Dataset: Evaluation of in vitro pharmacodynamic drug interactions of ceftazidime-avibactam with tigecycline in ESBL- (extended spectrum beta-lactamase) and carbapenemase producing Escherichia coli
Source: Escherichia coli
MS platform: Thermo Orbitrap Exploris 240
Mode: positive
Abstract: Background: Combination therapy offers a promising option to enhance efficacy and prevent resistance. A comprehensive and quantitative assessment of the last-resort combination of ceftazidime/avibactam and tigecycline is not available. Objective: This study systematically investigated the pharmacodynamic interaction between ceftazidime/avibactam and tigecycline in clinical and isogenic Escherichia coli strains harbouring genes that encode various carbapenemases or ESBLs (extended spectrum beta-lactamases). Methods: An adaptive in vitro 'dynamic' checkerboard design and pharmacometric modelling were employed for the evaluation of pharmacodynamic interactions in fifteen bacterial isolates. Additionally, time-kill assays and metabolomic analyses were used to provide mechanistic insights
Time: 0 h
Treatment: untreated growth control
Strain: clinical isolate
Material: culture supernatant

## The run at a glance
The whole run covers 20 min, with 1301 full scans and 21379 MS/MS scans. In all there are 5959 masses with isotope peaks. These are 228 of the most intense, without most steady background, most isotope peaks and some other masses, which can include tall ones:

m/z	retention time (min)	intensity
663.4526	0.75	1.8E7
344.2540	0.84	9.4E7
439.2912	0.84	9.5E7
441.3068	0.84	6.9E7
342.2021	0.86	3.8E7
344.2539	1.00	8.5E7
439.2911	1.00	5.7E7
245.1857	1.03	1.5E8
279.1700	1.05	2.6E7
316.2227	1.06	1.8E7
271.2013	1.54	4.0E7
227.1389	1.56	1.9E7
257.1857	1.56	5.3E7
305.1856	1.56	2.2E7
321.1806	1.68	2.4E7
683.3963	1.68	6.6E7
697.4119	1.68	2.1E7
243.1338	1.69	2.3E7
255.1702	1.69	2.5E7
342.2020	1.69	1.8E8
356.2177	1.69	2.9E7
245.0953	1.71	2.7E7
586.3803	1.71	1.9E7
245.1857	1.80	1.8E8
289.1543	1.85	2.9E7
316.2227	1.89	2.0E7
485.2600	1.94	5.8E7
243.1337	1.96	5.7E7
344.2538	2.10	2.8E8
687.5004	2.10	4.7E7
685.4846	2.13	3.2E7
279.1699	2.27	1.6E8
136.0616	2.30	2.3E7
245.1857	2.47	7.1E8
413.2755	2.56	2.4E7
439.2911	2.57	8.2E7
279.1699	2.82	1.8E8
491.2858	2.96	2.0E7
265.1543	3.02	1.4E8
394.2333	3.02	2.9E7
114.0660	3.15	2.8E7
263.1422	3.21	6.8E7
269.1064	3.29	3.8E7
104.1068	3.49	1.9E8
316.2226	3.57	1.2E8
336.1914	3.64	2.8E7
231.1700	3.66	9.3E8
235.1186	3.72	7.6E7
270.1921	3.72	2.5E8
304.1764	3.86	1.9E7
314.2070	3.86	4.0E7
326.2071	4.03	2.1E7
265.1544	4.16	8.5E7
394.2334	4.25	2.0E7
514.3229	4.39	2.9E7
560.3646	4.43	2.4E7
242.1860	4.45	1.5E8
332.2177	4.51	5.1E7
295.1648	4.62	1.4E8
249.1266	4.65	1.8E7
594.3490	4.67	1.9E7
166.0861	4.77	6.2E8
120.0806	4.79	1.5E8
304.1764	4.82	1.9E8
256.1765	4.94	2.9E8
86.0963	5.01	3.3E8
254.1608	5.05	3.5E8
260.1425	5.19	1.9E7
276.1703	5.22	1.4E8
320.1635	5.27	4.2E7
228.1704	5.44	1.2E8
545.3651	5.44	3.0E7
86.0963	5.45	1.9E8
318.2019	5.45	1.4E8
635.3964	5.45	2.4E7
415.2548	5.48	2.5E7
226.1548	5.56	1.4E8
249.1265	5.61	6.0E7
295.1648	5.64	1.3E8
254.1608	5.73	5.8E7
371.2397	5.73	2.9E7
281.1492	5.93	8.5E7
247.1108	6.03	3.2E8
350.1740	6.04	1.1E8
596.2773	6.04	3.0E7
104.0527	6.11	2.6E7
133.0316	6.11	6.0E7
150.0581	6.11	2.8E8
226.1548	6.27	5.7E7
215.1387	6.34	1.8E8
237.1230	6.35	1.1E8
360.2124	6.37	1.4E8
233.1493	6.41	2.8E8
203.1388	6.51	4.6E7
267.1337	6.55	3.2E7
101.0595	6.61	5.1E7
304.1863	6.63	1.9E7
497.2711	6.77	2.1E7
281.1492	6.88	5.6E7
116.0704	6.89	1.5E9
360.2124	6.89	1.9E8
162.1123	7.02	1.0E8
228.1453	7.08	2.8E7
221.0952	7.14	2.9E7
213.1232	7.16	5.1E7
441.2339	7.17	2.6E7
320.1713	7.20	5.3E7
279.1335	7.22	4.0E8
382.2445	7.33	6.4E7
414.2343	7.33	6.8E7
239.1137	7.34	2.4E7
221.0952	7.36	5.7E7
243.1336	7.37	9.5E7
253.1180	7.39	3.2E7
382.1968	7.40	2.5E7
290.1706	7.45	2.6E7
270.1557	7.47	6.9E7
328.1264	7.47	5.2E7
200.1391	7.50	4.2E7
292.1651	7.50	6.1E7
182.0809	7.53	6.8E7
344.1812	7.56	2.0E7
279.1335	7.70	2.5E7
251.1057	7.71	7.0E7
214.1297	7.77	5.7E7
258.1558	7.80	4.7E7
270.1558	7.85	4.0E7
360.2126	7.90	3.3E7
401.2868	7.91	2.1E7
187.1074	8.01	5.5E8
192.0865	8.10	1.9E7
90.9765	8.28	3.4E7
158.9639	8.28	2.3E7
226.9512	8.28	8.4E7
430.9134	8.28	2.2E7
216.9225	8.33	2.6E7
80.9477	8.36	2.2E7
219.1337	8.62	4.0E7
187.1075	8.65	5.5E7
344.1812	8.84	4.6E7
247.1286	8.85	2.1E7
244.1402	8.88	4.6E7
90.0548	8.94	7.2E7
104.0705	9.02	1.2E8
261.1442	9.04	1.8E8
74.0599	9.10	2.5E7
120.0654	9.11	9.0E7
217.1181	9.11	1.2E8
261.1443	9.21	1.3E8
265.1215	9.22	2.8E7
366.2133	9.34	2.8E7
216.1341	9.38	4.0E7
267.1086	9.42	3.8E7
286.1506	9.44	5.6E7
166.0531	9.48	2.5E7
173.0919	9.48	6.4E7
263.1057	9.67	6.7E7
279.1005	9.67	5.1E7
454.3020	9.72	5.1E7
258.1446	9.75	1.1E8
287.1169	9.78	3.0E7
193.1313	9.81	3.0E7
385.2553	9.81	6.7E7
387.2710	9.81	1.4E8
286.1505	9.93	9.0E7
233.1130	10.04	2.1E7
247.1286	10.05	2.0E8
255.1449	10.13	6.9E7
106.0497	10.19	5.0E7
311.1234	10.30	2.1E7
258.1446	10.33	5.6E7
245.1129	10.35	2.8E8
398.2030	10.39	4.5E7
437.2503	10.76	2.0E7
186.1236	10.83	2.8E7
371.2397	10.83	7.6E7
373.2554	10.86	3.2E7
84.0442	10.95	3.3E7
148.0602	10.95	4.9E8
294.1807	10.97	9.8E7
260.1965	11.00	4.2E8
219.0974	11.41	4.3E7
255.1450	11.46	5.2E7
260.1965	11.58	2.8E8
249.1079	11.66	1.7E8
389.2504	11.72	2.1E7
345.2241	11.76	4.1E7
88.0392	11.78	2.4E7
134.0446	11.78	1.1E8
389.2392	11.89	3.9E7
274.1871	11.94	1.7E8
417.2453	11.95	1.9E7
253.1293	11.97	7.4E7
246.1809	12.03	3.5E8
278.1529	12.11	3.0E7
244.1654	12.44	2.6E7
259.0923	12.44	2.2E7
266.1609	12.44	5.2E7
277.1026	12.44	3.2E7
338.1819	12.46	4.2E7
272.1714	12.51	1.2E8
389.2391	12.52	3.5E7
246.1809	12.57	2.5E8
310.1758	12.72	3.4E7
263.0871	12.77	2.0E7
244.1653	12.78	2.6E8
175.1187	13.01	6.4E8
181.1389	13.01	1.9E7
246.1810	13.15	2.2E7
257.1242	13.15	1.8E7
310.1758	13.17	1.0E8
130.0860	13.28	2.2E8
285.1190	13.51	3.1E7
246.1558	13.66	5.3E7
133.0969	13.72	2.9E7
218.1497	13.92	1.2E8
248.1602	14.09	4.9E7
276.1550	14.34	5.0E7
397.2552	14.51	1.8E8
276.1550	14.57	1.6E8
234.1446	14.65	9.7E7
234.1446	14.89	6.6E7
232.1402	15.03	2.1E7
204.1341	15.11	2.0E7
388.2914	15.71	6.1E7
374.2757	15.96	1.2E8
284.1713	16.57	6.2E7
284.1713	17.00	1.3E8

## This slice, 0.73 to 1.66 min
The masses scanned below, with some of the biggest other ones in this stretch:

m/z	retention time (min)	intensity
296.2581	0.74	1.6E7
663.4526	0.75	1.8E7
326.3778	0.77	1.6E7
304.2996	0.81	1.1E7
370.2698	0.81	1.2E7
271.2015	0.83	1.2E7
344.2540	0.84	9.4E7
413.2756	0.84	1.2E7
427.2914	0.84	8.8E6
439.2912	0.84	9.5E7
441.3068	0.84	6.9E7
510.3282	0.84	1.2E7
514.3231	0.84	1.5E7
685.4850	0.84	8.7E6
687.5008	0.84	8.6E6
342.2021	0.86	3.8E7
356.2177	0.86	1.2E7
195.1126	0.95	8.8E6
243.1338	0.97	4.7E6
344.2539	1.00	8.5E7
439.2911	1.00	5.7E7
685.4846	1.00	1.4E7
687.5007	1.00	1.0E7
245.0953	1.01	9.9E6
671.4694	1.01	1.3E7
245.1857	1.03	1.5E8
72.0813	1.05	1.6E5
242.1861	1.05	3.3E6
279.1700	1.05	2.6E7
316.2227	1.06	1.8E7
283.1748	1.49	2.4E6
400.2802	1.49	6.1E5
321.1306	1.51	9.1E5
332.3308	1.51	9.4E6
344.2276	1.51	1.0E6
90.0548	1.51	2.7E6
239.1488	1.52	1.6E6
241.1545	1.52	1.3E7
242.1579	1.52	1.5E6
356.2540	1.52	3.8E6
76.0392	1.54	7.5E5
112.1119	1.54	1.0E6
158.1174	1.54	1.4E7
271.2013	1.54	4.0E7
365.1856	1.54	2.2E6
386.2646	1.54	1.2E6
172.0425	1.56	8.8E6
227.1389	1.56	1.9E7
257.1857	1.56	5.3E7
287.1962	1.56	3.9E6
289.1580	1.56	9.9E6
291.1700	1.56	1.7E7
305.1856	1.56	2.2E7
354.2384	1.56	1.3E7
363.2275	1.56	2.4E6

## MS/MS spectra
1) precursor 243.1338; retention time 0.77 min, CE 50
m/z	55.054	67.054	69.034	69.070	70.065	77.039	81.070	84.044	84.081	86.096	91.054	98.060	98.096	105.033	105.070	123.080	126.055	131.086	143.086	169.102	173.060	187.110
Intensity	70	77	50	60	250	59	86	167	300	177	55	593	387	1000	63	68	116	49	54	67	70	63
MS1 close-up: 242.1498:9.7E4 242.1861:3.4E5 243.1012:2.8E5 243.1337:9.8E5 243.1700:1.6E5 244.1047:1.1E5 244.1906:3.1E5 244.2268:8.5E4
Tentative composition C11H19N2O4+. Estimated probability 0.65.
Assigned peaks: 55.054 = C4H7+ | 67.054 = C5H7+ | 69.034 = C4H5O+ | 69.070 = C5H9+ | 70.065 = C4H8N+ | 77.039 = C6H5+ | 81.070 = C6H9+ | 84.044 = C4H6NO+ | 84.081 = C5H10N+ | 86.096 = C5H12N+ | 91.054 = C7H7+ | 98.060 = C5H8NO+ | 98.096 = C6H12N+ | 105.033 = C7H5O+ | 105.070 = C8H9+ | 123.080 = C8H11O+ | 126.055 = C6H8NO2+ | 131.086 = C10H11+

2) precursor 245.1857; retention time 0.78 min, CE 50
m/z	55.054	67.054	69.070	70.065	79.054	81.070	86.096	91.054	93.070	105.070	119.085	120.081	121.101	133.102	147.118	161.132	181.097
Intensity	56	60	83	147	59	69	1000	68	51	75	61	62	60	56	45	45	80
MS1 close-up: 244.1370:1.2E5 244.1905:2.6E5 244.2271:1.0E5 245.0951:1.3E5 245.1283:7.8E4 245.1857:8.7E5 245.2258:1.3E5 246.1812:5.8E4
Likely H-Leu-Ile-OH, CCC(C)C(NC(=O)C(N)CC(C)C)C(=O)O or a close isomer (C12H24N2O3, [M+H]+). Estimated probability 0.71. Likely class: Carboxylic acids and derivatives.
Assigned peaks: 55.054 = C4H7+ | 67.054 = C5H7+ | 69.070 = C5H9+ | 70.065 = C4H8N+ | 79.054 = C6H7+ | 81.070 = C6H9+ | 86.096 = C5H12N+ | 91.054 = C7H7+ | 93.070 = C7H9+ | 105.070 = C8H9+ | 119.085 = C9H11+ | 120.081 = C8H10N+ | 121.101 = C9H13+ | 133.102 = C10H13+ | 147.118 = C11H15+
Candidates for C12H24N2O3 [M+H]+, with the chance of each: H-Leu-Ile-OH, CCC(C)C(NC(=O)C(N)CC(C)C)C(=O)O (0.10) | Leucylleucine, CC(C)CC(N)C(=O)NC(CC(C)C)C(=O)O (0.05) | H-Ile-Leu-OH, CCC(C)C(N)C(=O)NC(CC(C)C)C(=O)O (0.05) | Isoleucylisoleucine, CCC(C)C(N)C(=O)NC(C(=O)O)C(C)CC (0.04) | none of these (0.76)

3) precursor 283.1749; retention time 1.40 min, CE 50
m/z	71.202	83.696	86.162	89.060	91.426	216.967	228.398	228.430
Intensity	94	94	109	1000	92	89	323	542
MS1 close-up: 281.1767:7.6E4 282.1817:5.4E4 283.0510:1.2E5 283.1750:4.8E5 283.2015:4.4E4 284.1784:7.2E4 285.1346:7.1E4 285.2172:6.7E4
Likely Hexaethylene glycol, OCCOCCOCCOCCOCCOCCO (C12H26O7, [M+H]+). This scan alone may not settle the call. Estimated probability 0.76.
Assigned peaks: 89.060 = C4H9O2+ from *CCOCCO
Candidates for C12H26O7 [M+H]+, with the chance of each: Hexaethylene glycol, OCCOCCOCCOCCOCCOCCO (0.76) | none of these (0.24)

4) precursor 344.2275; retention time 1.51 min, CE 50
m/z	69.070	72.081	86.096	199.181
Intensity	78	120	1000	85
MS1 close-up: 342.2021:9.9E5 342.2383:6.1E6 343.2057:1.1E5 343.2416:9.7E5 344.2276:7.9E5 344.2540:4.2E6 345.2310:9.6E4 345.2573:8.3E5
Ion formula C14H34NO8+; adduct and structure open. Another ion of the same compound would help confirm this. Estimated probability 0.94.
Assigned peaks: 69.070 = C5H9+

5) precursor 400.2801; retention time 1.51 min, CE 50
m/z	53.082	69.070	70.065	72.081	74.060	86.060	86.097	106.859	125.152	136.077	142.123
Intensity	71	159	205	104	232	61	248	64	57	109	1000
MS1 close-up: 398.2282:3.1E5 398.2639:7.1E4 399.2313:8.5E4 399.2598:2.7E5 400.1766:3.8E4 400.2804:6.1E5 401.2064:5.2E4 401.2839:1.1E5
Best formula C20H37N3O5 as [M+H]+; not identified further.
Assigned peaks: 69.070 = C5H9+ | 70.065 = C4H8N+ | 72.081 = C4H10N+ | 74.060 = C3H8NO+ | 86.060 = C4H8NO+ | 86.097 = C5H12N+ | 142.123 = C8H16NO+

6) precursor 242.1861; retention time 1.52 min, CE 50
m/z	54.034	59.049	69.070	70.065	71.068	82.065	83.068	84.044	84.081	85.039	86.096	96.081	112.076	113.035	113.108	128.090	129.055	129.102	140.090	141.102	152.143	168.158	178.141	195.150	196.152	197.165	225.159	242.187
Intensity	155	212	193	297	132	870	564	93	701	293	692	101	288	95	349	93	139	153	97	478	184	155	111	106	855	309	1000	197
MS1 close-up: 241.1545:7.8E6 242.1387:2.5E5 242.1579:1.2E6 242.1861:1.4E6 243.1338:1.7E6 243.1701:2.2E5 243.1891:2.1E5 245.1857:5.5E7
Tentative composition C12H24N3O2+. This scan alone may not settle the call. Estimated probability 0.81. The spectrum may be mixed.
Assigned peaks: 54.034 = C3H4N+ | 59.049 = C3H7O+ | 69.070 = C5H9+ | 70.065 = C4H8N+ | 82.065 = C5H8N+ | 84.044 = C4H6NO+ | 84.081 = C5H10N+ | 85.039 = C3H5N2O+ | 86.096 = C5H12N+ | 96.081 = C6H10N+ | 112.076 = C6H10NO+ | 113.035 = C4H5N2O2+ | 113.108 = C6H13N2+ | 129.102 = C6H13N2O+ | 141.102 = C7H13N2O+ | 152.143 = C10H18N+ | 197.165 = C11H21N2O+ | 225.159 = C12H21N2O2+ | 242.187 = C12H24N3O2+ precursor
Candidates for C12H23N3O2 [M+H]+, with the chance of each: 3-(4-aminobutyl)-6-(2-methylpropyl)piperazine-2,5-dione, CC(C)CC1NC(=O)C(CCCCN)NC1=O (0.14) | none of these (0.86)

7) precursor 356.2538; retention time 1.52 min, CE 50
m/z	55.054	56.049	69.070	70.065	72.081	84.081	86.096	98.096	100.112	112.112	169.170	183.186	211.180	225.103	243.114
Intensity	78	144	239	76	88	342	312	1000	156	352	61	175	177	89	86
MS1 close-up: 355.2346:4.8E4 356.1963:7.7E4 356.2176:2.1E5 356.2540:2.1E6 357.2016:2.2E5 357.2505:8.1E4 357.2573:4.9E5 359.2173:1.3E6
Likely formula C18H33N3O4 ([M+H]+, ion C18H34N3O4+). Estimated probability 0.87.
Assigned peaks: 55.054 = C4H7+ | 56.049 = C3H6N+ | 69.070 = C5H9+ | 70.065 = C4H8N+ | 72.081 = C4H10N+ | 84.081 = C5H10N+ | 86.096 = C5H12N+ | 98.096 = C6H12N+ | 100.112 = C6H14N+ | 112.112 = C7H14N+ | 169.170 = C10H21N2+ | 183.186 = C11H23N2+ | 211.180 = C12H23N2O+

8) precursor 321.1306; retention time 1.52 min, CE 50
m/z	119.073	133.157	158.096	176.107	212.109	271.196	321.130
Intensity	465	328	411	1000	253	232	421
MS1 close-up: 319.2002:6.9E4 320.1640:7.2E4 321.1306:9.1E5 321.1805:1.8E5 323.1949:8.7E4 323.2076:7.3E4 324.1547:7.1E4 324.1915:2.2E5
Elutes with scan 3, and together they fit one molecule, C12H26O7, as [M+H]+ there and [M+K]+ here. So this ion is probably C12H26KO7+.

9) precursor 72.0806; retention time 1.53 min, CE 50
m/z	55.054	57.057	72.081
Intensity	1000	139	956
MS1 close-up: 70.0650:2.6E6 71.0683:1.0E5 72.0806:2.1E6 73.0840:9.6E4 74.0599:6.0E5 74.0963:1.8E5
Ion formula C4H10N+; adduct and structure open. Possibly formed in the source. Estimated probability 1.00.
Assigned peaks: 55.054 = C4H7+ | 72.081 = C4H10N+ precursor

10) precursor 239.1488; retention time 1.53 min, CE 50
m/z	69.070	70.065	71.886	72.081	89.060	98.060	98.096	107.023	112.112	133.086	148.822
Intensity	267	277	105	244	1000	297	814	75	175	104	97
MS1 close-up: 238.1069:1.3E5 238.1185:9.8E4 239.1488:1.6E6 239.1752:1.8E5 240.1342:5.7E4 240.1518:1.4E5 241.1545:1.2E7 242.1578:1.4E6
By mass alone: 133.086 C6H13O3+, 112.112 C7H14N+, 98.096 C6H12N+, 98.060 C5H8NO+, 89.060 C4H9O2+, 72.081 C4H10N+, 70.065 C4H8N+.

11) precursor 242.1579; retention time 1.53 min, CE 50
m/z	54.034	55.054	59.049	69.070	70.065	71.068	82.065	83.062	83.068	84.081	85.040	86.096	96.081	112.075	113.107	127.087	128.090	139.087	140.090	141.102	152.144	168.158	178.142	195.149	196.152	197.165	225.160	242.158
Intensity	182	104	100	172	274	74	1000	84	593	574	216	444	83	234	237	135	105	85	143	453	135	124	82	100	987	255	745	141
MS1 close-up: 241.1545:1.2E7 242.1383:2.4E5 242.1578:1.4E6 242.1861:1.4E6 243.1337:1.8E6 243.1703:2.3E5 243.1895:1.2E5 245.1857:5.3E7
Ion formula C12H21N2O3+; adduct and structure open. The selected precursor is its M+1 isotope peak. Estimated probability 0.91. The spectrum may be mixed.

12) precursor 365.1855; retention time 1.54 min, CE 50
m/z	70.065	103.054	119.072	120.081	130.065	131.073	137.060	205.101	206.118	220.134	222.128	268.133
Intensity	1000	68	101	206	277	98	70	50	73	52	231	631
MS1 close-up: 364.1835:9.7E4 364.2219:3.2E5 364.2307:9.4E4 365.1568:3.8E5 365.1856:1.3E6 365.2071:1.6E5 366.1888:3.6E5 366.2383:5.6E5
Likely formula C22H24N2O3 ([M+H]+, ion C22H25N2O3+). Estimated probability 0.76. Likely class: Carboxylic acids and derivatives.
Assigned peaks: 70.065 = C4H8N+ | 103.054 = C8H7+ | 119.072 = C8H9N+• | 120.081 = C8H10N+ | 130.065 = C9H8N+ | 137.060 = C8H9O2+ | 205.101 = C16H13+ | 206.118 = C12H16NO2+ | 220.134 = C13H18NO2+ | 222.128 = C16H16N+ | 268.133 = C17H18NO2+

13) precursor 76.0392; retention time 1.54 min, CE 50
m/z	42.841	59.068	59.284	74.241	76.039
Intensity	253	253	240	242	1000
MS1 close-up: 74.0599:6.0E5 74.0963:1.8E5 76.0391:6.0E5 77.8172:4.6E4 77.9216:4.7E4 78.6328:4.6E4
Tentative composition C2H6NO2+. This scan alone may not settle the call.

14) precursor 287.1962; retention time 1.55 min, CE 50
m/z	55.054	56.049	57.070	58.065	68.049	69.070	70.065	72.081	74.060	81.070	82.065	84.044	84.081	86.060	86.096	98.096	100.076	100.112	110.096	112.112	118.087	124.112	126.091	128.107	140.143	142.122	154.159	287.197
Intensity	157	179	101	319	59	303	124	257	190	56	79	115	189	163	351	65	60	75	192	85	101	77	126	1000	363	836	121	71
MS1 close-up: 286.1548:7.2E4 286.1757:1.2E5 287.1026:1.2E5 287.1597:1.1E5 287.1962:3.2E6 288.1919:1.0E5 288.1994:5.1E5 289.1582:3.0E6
Likely formula C14H26N2O4 ([M+H]+, ion C14H27N2O4+). Estimated probability 0.81. Likely class: Carboxylic acids and derivatives.
Assigned peaks: 55.054 = C4H7+ | 56.049 = C3H6N+ | 57.070 = C4H9+ | 58.065 = C3H8N+ | 68.049 = C4H6N+ | 69.070 = C5H9+ | 70.065 = C4H8N+ | 72.081 = C4H10N+ | 74.060 = C3H8NO+ | 81.070 = C6H9+ | 82.065 = C5H8N+ | 84.044 = C4H6NO+ | 84.081 = C5H10N+ | 86.060 = C4H8NO+ | 86.096 = C5H12N+ | 98.096 = C6H12N+ | 100.076 = C5H10NO+ | 100.112 = C6H14N+ | 110.096 = C7H12N+ | 112.112 = C7H14N+ | 118.087 = C5H12NO2+ | 124.112 = C8H14N+ | 126.091 = C7H12NO+ | 128.107 = C7H14NO+ | 140.143 = C9H18N+ | 142.122 = C8H16NO+ | 154.159 = C10H20N+ | 287.197 = C14H27N2O4+ precursor

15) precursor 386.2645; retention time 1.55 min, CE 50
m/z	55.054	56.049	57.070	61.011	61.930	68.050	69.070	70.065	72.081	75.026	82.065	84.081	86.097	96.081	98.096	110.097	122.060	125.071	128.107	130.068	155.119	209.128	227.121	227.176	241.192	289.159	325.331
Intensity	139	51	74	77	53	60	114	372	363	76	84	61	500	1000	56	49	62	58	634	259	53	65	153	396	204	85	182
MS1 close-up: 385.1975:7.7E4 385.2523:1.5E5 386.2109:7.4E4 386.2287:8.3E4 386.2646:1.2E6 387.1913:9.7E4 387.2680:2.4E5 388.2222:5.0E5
Tentative composition C19H36N3O5+. Estimated probability 0.58.
Assigned peaks: 55.054 = C4H7+ | 56.049 = C3H6N+ | 57.070 = C4H9+ | 68.050 = C4H6N+ | 69.070 = C5H9+ | 70.065 = C4H8N+ | 72.081 = C4H10N+ | 82.065 = C5H8N+ | 84.081 = C5H10N+ | 86.097 = C5H12N+ | 96.081 = C6H10N+ | 98.096 = C6H12N+ | 110.097 = C7H12N+ | 122.060 = C7H8NO+ | 125.071 = C6H9N2O+ | 128.107 = C7H14NO+ | 155.119 = C8H15N2O+ | 209.128 = C11H17N2O2+ | 227.176 = C12H23N2O2+ | 241.192 = C13H25N2O2+

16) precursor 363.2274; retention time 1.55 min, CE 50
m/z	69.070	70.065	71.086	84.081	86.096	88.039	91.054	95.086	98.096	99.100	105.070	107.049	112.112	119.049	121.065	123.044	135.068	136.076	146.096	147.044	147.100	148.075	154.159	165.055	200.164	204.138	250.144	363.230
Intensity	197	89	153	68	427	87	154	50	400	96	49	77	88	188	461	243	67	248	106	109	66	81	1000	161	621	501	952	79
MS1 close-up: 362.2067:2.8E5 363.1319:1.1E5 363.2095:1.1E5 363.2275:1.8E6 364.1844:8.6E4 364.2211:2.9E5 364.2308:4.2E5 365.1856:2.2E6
Likely formula C20H30N2O4 ([M+H]+, ion C20H31N2O4+). Estimated probability 0.84. Likely class: Carboxylic acids and derivatives.
Assigned peaks: 69.070 = C5H9+ | 70.065 = C4H8N+ | 71.086 = C5H11+ | 84.081 = C5H10N+ | 86.096 = C5H12N+ | 88.039 = C3H6NO2+ | 91.054 = C7H7+ | 95.086 = C7H11+ | 98.096 = C6H12N+ | 105.070 = C8H9+ | 107.049 = C7H7O+ | 112.112 = C7H14N+ | 119.049 = C8H7O+ | 121.065 = C8H9O+ | 123.044 = C7H7O2+ | 136.076 = C8H10NO+ | 146.096 = C10H12N+ | 147.044 = C9H7O2+ | 148.075 = C9H10NO+ | 154.159 = C10H20N+ | 165.055 = C9H9O3+ | 200.164 = C11H22NO2+ | 204.138 = C13H18NO+ | 250.144 = C14H20NO3+ | 363.230 = C20H31N2O4+ precursor
Candidates for C20H30N2O4 [M+H]+, with the chance of each: CC(C)CC1NC(CC(C)C)N(C(Cc2ccc(O)cc2)C(=O)O)C1=O (in silico) (0.09) | CCC(C)C1NC(CC(C)C)N(C(Cc2ccc(O)cc2)C(=O)O)C1=O (in silico) (0.03) | none of these (0.88)

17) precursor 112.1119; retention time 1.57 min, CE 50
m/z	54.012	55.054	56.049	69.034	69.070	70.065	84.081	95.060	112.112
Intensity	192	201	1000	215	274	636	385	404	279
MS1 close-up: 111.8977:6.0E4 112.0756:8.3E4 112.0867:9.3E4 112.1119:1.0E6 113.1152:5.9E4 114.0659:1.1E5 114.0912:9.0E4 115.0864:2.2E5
Appears at about the same time as scan 7, whose fragments include this mass, so it may be a piece formed before the scan. Without that clue: Likely formula C7H13N ([M+H]+, ion C7H14N+). Estimated probability 0.81.
Assigned peaks: 55.054 = C4H7+ | 56.049 = C3H6N+ | 69.070 = C5H9+ | 70.065 = C4H8N+ | 84.081 = C5H10N+ | 112.112 = C7H14N+ precursor

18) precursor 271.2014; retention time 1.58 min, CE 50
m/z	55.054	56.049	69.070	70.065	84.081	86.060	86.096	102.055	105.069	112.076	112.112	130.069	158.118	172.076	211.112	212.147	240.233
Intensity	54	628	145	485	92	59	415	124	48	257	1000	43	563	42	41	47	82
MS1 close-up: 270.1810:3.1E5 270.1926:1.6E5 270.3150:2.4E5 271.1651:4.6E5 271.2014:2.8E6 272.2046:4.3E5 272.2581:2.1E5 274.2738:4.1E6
Likely formula C14H26N2O3 ([M+H]+, ion C14H27N2O3+). Estimated probability 0.83. Likely class: Carboxylic acids and derivatives.
Assigned peaks: 55.054 = C4H7+ | 56.049 = C3H6N+ | 69.070 = C5H9+ | 70.065 = C4H8N+ | 84.081 = C5H10N+ | 86.060 = C4H8NO+ | 86.096 = C5H12N+ | 102.055 = C4H8NO2+ | 105.069 = C8H9+ | 112.076 = C6H10NO+ | 112.112 = C7H14N+ | 158.118 = C8H16NO2+

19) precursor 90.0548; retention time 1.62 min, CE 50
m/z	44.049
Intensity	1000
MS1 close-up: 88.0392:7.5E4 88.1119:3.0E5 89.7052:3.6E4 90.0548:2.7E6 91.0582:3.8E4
Tentatively Alanine, CC(N)C(=O)O (C3H7NO2, [M+H]+). Estimated probability 0.51. Likely class: Carboxylic acids and derivatives.
Assigned peaks: 44.049 = C2H6N+
Candidates for C3H7NO2 [M+H]+, with the chance of each: Alanine, CC(N)C(=O)O (0.51) | Sarcosine, CNCC(=O)O (0.13) | none of these (0.36)

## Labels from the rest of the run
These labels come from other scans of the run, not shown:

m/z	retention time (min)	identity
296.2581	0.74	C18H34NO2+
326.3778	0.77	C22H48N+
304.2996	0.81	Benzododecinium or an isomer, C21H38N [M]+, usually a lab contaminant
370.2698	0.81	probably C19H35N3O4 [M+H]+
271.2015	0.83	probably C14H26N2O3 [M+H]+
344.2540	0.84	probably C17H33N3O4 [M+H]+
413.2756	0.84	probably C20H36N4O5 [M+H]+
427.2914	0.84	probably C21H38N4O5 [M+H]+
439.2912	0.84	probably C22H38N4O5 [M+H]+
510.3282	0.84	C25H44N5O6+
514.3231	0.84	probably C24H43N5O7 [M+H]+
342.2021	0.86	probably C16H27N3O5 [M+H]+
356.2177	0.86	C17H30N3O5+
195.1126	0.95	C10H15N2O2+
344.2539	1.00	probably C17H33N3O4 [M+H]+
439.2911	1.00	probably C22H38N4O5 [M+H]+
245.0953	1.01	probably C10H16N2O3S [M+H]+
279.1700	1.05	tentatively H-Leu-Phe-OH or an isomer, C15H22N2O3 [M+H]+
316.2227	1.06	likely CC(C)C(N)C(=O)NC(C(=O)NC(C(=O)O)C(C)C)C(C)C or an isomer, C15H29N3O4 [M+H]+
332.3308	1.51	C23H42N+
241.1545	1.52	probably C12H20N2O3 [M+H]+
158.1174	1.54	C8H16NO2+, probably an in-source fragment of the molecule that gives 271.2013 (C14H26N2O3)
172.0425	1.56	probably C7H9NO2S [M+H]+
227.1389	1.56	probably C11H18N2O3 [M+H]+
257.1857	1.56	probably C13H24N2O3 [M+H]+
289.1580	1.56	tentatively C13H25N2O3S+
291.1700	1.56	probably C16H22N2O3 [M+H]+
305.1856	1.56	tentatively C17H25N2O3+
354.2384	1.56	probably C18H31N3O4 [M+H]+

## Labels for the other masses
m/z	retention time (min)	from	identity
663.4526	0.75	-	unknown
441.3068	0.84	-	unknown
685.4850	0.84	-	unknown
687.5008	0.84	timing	probably [2M+H]+ of the molecule that gives 344.2540 (C17H33N3O4)
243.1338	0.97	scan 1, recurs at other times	tentatively C11H19N2O4+ (perhaps background, or a peak's tail)
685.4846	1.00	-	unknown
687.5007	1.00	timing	probably [2M+H]+ of the molecule that gives 344.2539 (C17H33N3O4)
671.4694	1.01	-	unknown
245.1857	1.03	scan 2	likely H-Leu-Ile-OH or an isomer, C12H24N2O3 [M+H]+
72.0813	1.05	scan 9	C4H10N+
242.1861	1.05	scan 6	tentatively C12H24N3O2+ (the spectrum may be mixed)
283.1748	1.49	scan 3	likely Hexaethylene glycol, C12H26O7 [M+H]+, usually a lab contaminant
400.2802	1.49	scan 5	probably C20H37N3O5 [M+H]+
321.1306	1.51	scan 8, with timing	probably [M+K]+ of the molecule that gives 283.1748 (likely Hexaethylene glycol), usually a lab contaminant
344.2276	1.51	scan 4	probably C14H34NO8+
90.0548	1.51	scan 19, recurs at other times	tentatively Alanine, C3H7NO2 [M+H]+ (perhaps background, or a peak's tail)
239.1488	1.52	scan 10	unknown
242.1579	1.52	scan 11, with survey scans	probably an isotope peak of 241.1545
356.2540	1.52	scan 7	probably C18H33N3O4 [M+H]+
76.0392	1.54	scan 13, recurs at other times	tentatively C2H6NO2+ (perhaps background, or a peak's tail)
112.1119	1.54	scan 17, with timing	C7H14N+, probably an in-source fragment of the molecule that gives 271.2013 (C14H26N2O3)
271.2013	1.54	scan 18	probably C14H26N2O3 [M+H]+
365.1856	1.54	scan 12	probably C22H24N2O3 [M+H]+
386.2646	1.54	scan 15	tentatively C19H36N3O5+
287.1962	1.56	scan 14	probably C14H26N2O4 [M+H]+
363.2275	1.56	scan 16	probably C20H30N2O4 [M+H]+

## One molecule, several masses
- At 0.84 min, 2 masses probably come from one molecule, C17H33N3O4: 344.2540 [M+H]+ and 687.5008 [2M+H]+.
- At 1.00 min, 2 masses probably come from one molecule, C17H33N3O4: 344.2539 [M+H]+ and 687.5007 [2M+H]+.
- At 1.49 min, 2 masses probably come from one molecule, likely Hexaethylene glycol (C12H26O7), usually a lab contaminant: 283.1748 [M+H]+ and 321.1306 [M+K]+.
- At 1.54 min, 3 masses probably come from one molecule, C14H26N2O3: 271.2013 [M+H]+, 112.1119 fragment and 158.1174 fragment.